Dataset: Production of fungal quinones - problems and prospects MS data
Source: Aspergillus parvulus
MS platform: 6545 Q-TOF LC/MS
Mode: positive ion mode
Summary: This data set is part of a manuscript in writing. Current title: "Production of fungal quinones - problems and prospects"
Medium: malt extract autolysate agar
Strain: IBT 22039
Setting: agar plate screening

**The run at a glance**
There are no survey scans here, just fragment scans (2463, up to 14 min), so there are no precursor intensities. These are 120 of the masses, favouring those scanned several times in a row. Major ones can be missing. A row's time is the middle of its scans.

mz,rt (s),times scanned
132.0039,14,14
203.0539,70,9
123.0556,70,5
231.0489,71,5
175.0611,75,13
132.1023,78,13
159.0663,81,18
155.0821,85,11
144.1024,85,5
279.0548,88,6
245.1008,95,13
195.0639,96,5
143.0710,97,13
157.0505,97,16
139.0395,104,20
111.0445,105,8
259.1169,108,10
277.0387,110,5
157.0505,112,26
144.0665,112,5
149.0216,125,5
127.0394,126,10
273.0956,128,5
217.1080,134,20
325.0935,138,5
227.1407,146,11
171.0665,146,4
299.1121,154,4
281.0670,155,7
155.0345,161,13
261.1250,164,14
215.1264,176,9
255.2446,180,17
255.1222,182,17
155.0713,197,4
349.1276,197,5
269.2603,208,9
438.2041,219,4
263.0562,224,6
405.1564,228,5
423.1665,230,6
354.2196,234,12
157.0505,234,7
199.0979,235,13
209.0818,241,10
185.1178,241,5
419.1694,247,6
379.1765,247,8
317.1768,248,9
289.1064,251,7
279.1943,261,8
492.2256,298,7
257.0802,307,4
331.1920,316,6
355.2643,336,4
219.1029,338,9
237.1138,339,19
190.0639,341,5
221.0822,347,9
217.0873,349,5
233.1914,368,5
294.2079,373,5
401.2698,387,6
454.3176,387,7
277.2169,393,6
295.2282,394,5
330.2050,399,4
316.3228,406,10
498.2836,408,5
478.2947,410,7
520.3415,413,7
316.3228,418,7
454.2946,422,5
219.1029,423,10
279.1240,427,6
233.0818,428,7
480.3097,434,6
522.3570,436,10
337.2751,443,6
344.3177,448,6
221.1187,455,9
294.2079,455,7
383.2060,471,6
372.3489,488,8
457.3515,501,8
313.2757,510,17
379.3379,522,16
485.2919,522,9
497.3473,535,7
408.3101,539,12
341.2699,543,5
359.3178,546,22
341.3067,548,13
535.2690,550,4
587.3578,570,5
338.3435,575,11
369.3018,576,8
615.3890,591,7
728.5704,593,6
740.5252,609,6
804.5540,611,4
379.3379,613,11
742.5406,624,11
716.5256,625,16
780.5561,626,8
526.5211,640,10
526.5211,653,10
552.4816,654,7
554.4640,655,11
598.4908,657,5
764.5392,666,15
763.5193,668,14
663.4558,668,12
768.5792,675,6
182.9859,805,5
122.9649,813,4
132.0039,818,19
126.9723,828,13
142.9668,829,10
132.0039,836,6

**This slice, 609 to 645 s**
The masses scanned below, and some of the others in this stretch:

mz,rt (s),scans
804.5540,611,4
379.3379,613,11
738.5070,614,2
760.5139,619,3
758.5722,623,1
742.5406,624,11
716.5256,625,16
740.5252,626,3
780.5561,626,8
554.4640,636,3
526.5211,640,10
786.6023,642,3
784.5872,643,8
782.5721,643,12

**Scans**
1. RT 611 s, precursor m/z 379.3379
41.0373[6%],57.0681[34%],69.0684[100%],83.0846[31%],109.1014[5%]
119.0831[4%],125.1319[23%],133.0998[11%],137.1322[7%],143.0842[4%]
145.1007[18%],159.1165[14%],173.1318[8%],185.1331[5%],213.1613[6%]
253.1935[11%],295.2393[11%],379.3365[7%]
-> Fragments: 295.2393 C22H31+, 253.1935 C19H25+, 159.1165 C12H15+, 145.1007 C11H13+, 125.1319 C9H17+, 83.0846 C6H11+. The ion is C28H43+.

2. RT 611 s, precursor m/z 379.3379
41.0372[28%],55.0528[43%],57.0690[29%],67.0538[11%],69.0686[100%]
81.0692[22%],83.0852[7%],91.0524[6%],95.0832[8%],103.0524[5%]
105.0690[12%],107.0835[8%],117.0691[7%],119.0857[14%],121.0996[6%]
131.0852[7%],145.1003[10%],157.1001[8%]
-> The ion is C28H43+. Estimated probability 0.98. Class: Steroids and steroid derivatives. A better scan would help confirm this.
Chance of each structure:
Ergosterol, CC(C)C(C)C=CC(C)C1CCC2C3=CC=C4CC(O)CCC4(C)C3CCC21C as [M+H-H2O]+: 23%
CC(C)C(C)C=CC(C)C1CCC2C3C(O)C=C4CC(O)CCC4(C)C3CCC12C as [M+H-2H2O]+: 7%
CC1=C(C=CC2=CCCC3(C)C2CCC3C(C)C=CC(C)C(C)C)CC(O)CC1 as [M+H-H2O]+: 4%
ergosta-7,22-diene-3beta,6beta-diol, CC(C)C(C)C=CC(C)C1CCC2C3=CC(O)C4CC(O)CCC4(C)C3CCC21C as [M+H-2H2O]+: 3%
not listed: 63%

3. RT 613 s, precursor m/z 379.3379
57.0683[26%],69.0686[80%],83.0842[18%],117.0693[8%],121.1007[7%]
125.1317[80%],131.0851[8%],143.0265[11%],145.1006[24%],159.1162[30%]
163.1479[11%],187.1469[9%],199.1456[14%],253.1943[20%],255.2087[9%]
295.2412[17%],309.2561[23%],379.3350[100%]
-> [M+H-H2O]+ of C28H44O; best candidate, uncertain: Ergosterol, CC(C)C(C)C=CC(C)C1CCC2C3=CC=C4CC(O)CCC4(C)C3CCC21C. Estimated probability 0.70.
Chance of each structure for C28H44O [M+H-H2O]+:
Ergosterol, CC(C)C(C)C=CC(C)C1CCC2C3=CC=C4CC(O)CCC4(C)C3CCC21C: 70%
not listed: 30%

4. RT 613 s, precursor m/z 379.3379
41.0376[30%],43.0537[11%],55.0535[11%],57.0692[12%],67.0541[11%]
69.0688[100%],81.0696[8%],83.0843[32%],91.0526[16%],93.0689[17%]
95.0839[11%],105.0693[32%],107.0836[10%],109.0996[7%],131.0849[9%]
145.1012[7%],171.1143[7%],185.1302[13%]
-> The ion is C28H43+. A better scan would help confirm this. Estimated probability 0.98.
Chance of each structure:
Ergosterol, CC(C)C(C)C=CC(C)C1CCC2C3=CC=C4CC(O)CCC4(C)C3CCC21C as [M+H-H2O]+: 23%
CC(C)C(C)C=CC(C)C1CCC2C3C(O)C=C4CC(O)CCC4(C)C3CCC12C as [M+H-2H2O]+: 7%
CC1=C(C=CC2=CCCC3(C)C2CCC3C(C)C=CC(C)C(C)C)CC(O)CC1 as [M+H-H2O]+: 4%
ergosta-7,22-diene-3beta,6beta-diol, CC(C)C(C)C=CC(C)C1CCC2C3=CC(O)C4CC(O)CCC4(C)C3CCC21C as [M+H-2H2O]+: 3%
not listed: 63%

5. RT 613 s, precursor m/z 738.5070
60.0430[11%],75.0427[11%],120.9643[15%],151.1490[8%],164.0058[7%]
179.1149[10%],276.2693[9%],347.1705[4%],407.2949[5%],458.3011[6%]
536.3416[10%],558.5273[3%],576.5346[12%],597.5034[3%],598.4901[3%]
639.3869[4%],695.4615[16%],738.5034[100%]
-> Fragments: 695.4615 C37H69NaO8P+, 458.3011 C24H45NO5P+, 75.0427 C3H7O2+, 60.0430 C2H6NO+. Tentative composition C39H74NNaO8P+. Estimated probability 0.51.

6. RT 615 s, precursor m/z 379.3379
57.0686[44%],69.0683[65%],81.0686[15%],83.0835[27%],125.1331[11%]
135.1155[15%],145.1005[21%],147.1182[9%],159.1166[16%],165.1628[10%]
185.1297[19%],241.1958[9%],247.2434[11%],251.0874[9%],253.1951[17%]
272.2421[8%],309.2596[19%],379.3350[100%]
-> The ion is C28H43+. A better scan would help confirm this.

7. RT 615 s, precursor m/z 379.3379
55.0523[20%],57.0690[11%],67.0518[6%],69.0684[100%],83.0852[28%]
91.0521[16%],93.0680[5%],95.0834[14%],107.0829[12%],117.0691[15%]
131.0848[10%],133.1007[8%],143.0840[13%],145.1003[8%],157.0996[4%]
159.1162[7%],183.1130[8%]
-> The ion is C28H43+. A better scan would help confirm this. Much of the strong signal is not assigned to this ion.

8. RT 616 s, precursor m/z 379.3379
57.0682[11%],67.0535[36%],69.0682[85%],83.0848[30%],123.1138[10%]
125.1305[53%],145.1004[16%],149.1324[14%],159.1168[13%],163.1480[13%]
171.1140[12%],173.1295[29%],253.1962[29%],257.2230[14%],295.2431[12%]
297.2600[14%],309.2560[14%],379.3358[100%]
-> Tentative composition C28H43+. A better scan would help confirm this.

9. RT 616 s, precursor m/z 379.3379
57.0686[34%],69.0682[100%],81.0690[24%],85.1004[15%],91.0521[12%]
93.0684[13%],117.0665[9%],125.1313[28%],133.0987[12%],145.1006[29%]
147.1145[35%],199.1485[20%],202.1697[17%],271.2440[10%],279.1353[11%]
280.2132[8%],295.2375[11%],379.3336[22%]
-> Tentative composition C28H43+.

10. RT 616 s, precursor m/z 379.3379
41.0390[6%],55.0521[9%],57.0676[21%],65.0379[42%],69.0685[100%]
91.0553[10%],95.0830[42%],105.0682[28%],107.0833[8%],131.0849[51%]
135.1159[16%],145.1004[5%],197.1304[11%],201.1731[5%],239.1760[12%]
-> The ion is C28H43+. A better scan would help confirm this. Estimated probability 0.98.
Chance of each structure:
Ergosterol, CC(C)C(C)C=CC(C)C1CCC2C3=CC=C4CC(O)CCC4(C)C3CCC21C as [M+H-H2O]+: 23%
CC(C)C(C)C=CC(C)C1CCC2C3C(O)C=C4CC(O)CCC4(C)C3CCC12C as [M+H-2H2O]+: 7%
CC1=C(C=CC2=CCCC3(C)C2CCC3C(C)C=CC(C)C(C)C)CC(O)CC1 as [M+H-H2O]+: 4%
ergosta-7,22-diene-3beta,6beta-diol, CC(C)C(C)C=CC(C)C1CCC2C3=CC(O)C4CC(O)CCC4(C)C3CCC21C as [M+H-2H2O]+: 3%
not listed: 63%

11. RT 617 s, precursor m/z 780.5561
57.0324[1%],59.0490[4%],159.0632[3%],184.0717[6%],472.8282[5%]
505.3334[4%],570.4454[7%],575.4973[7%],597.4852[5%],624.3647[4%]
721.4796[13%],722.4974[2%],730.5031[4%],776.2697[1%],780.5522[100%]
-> Peaks explained: 597.4852 C39H65O4+, 575.4973 C37H67O4+, 184.0717 C5H15NO4P+, 59.0490 C3H7O+. Tentative composition C44H79NO8P+. Estimated probability 0.81.

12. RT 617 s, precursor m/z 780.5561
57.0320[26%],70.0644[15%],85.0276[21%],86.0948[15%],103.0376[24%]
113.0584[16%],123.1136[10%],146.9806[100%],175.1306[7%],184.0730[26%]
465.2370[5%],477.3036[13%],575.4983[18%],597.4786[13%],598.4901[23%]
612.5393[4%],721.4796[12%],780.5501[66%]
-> Tentatively the lipid PC 34:2 (C42H80NO8P, [M+Na]+). Estimated probability 0.54.

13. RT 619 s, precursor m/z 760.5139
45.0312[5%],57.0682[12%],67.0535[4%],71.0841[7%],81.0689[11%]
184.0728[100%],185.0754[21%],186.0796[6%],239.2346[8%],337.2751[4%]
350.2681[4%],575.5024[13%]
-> Ion C40H75NO10P+, likely [M+H]+ of C40H74NO10P; structure open. Estimated probability 0.84.

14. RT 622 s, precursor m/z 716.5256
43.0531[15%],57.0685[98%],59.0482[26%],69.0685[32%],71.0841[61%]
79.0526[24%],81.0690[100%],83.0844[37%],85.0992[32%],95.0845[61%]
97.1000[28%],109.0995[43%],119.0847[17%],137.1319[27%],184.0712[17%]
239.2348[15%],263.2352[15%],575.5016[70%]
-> Precursor loses C2H8NO4P to 575.5016. The ion is C39H75NO8P+. A better scan would help confirm this. Estimated probability 0.97.

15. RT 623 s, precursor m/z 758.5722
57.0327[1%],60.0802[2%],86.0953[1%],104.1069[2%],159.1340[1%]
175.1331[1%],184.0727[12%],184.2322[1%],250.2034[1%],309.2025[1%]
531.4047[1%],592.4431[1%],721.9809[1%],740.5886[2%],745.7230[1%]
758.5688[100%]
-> Elutes with scan 12, and the two masses fit one molecule, C42H80NO8P, as [M+Na]+ there and [M+H]+ here. Lipid: PC 34:2 (C42H80NO8P, [M+H]+).

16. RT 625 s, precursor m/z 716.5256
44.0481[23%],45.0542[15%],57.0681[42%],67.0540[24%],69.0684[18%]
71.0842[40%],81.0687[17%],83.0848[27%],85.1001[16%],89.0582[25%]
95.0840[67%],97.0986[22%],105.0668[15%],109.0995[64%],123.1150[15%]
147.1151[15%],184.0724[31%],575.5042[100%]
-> Fragments: 184.0724 C5H15NO4P+, 109.0995 C8H13+, 95.0840 C7H11+, 71.0842 C5H11+. The ion is C39H75NO8P+. Estimated probability 1.00.

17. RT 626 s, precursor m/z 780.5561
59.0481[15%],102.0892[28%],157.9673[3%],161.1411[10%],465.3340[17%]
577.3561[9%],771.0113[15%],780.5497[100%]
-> Elutes with scan 15, and the two masses fit one molecule, C42H80NO8P, as [M+H]+ there and [M+Na]+ here. That would make the ion C42H80NNaO8P+.

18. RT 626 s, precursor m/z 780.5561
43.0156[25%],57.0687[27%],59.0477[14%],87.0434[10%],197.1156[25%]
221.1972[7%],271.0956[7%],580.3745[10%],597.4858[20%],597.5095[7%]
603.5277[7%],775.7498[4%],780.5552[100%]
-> Comes out with scan 15, and the two masses fit one molecule, C42H80NO8P, as [M+H]+ there and [M+Na]+ here. Without that clue: Low-mass fragments fit 87.0434 C4H7O2+, 57.0687 C4H9+.

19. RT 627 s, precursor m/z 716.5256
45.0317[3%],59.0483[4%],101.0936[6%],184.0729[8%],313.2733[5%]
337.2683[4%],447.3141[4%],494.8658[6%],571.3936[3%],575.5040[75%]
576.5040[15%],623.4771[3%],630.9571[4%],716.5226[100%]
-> Precursor ion composition C39H75NO8P+; no structure assigned.

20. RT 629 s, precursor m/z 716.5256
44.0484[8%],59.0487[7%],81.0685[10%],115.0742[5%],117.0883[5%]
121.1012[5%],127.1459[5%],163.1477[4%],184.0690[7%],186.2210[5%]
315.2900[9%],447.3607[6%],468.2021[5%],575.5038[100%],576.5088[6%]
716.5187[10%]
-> The ion is C39H75NO8P+.

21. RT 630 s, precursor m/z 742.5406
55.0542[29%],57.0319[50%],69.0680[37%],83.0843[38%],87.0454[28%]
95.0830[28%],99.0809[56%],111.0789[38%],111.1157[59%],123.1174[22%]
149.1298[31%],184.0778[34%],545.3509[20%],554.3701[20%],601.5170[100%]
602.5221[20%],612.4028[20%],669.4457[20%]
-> The ion is C41H77NO8P+.

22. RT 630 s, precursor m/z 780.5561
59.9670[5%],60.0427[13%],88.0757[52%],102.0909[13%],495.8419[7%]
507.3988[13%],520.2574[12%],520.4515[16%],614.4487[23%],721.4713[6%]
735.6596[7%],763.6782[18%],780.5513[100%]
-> Elutes with scan 15, and the two masses fit one molecule, C42H80NO8P, as [M+H]+ there and [M+Na]+ here. Precursor loses C3H9N to 721.4713. Tentatively the lipid PC 34:2 (C42H80NO8P, [M+Na]+). Estimated probability 0.60.

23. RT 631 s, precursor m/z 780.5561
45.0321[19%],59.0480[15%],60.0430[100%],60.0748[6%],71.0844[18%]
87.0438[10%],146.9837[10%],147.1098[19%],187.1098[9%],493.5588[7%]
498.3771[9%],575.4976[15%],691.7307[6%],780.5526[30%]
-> Elutes with scan 15, and the two masses fit one molecule, C42H80NO8P, as [M+H]+ there and [M+Na]+ here. Without that clue: Tentative composition C44H79NO8P+.

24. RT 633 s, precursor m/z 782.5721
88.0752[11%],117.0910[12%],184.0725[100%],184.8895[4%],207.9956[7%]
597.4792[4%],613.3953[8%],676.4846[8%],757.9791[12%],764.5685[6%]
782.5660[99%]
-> Ion C44H81NO8P+, likely [M+H]+ of C44H80NO8P; structure open. Estimated probability 0.84. Class: Glycerophospholipids.

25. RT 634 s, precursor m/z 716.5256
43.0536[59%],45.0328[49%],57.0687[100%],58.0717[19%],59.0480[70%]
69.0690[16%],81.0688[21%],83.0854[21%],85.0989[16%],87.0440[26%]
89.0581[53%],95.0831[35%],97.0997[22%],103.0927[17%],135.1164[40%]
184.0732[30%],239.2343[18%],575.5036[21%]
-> Assigned product ions: 59.0480 C3H7O+, 57.0687 C4H9+, 43.0536 C3H7+. Tentative composition C39H75NO8P+. Estimated probability 0.82.

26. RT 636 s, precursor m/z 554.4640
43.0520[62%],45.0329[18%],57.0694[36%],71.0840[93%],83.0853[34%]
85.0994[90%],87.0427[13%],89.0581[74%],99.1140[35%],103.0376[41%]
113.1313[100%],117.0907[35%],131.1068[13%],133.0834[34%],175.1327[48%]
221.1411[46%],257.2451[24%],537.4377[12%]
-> Fragments: 175.1327 C9H19O3+, 113.1313 C8H17+, 103.0376 C4H7O3+. Ion C29H64NO8+, likely [M+NH4]+ of C29H60O8; structure open.

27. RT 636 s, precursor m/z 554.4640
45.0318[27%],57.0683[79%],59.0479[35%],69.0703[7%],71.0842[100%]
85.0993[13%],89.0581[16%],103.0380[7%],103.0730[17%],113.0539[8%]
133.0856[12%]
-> Tentative composition C29H64NO8+. A better scan would help confirm this. Estimated probability 0.72.
Chance of each structure for C29H60O8 [M+NH4]+:
CCCCCCCCCCCCCCCOCCOCCOCCOCCOCCOCCOCCO: 14%
not listed: 86%

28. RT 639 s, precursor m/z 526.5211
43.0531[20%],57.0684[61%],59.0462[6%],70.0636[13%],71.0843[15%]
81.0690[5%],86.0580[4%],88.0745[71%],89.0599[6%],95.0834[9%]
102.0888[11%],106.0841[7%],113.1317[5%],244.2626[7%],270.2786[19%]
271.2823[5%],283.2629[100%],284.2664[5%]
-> Tentative composition C33H68NO3+. A better scan would help confirm this.

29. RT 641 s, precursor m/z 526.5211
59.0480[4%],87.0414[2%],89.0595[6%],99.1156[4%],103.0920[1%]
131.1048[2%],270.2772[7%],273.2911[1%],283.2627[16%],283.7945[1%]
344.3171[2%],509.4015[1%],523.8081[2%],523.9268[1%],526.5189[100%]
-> Tentative composition C33H68NO3+. Estimated probability 0.70.

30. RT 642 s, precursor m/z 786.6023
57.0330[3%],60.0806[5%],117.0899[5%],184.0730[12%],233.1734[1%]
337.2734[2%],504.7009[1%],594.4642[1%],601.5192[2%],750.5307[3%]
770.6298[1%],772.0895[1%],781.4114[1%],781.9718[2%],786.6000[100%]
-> PC 36:2, C44H84NO8P, [M+H]+; phosphatidylcholine by its class-specific fragments.

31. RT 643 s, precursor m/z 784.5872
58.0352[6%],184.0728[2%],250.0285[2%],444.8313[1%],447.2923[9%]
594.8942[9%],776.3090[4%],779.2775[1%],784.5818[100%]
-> Tentative composition C44H83NO8P+.

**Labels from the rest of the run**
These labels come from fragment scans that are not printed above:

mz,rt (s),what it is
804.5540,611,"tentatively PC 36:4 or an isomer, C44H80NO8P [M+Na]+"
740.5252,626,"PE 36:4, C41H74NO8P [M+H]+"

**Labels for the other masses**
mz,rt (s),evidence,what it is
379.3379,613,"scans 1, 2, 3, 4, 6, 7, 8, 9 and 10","tentatively Ergosterol, C28H44O [M+H-H2O]+"
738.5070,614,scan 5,tentatively C39H74NNaO8P+
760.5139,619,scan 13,probably C40H74NO10P [M+H]+
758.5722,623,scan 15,"PC 34:2, C42H80NO8P [M+H]+"
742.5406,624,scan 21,probably C41H77NO8P+
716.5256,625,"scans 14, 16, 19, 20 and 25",probably C39H75NO8P+
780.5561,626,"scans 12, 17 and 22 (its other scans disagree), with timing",probably [M+Na]+ of the molecule that gives 758.5722 (PC 34:2)
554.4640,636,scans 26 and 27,probably C29H60O8 [M+NH4]+
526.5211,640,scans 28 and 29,tentatively C33H68NO3+
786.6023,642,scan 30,"PC 36:2, C44H84NO8P [M+H]+"
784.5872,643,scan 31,tentatively C44H83NO8P+
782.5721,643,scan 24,probably C44H80NO8P [M+H]+

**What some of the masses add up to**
- At 623 s, 2 masses probably come from one molecule, PC 34:2 (C42H80NO8P): 758.5722 [M+H]+ and 780.5561 [M+Na]+.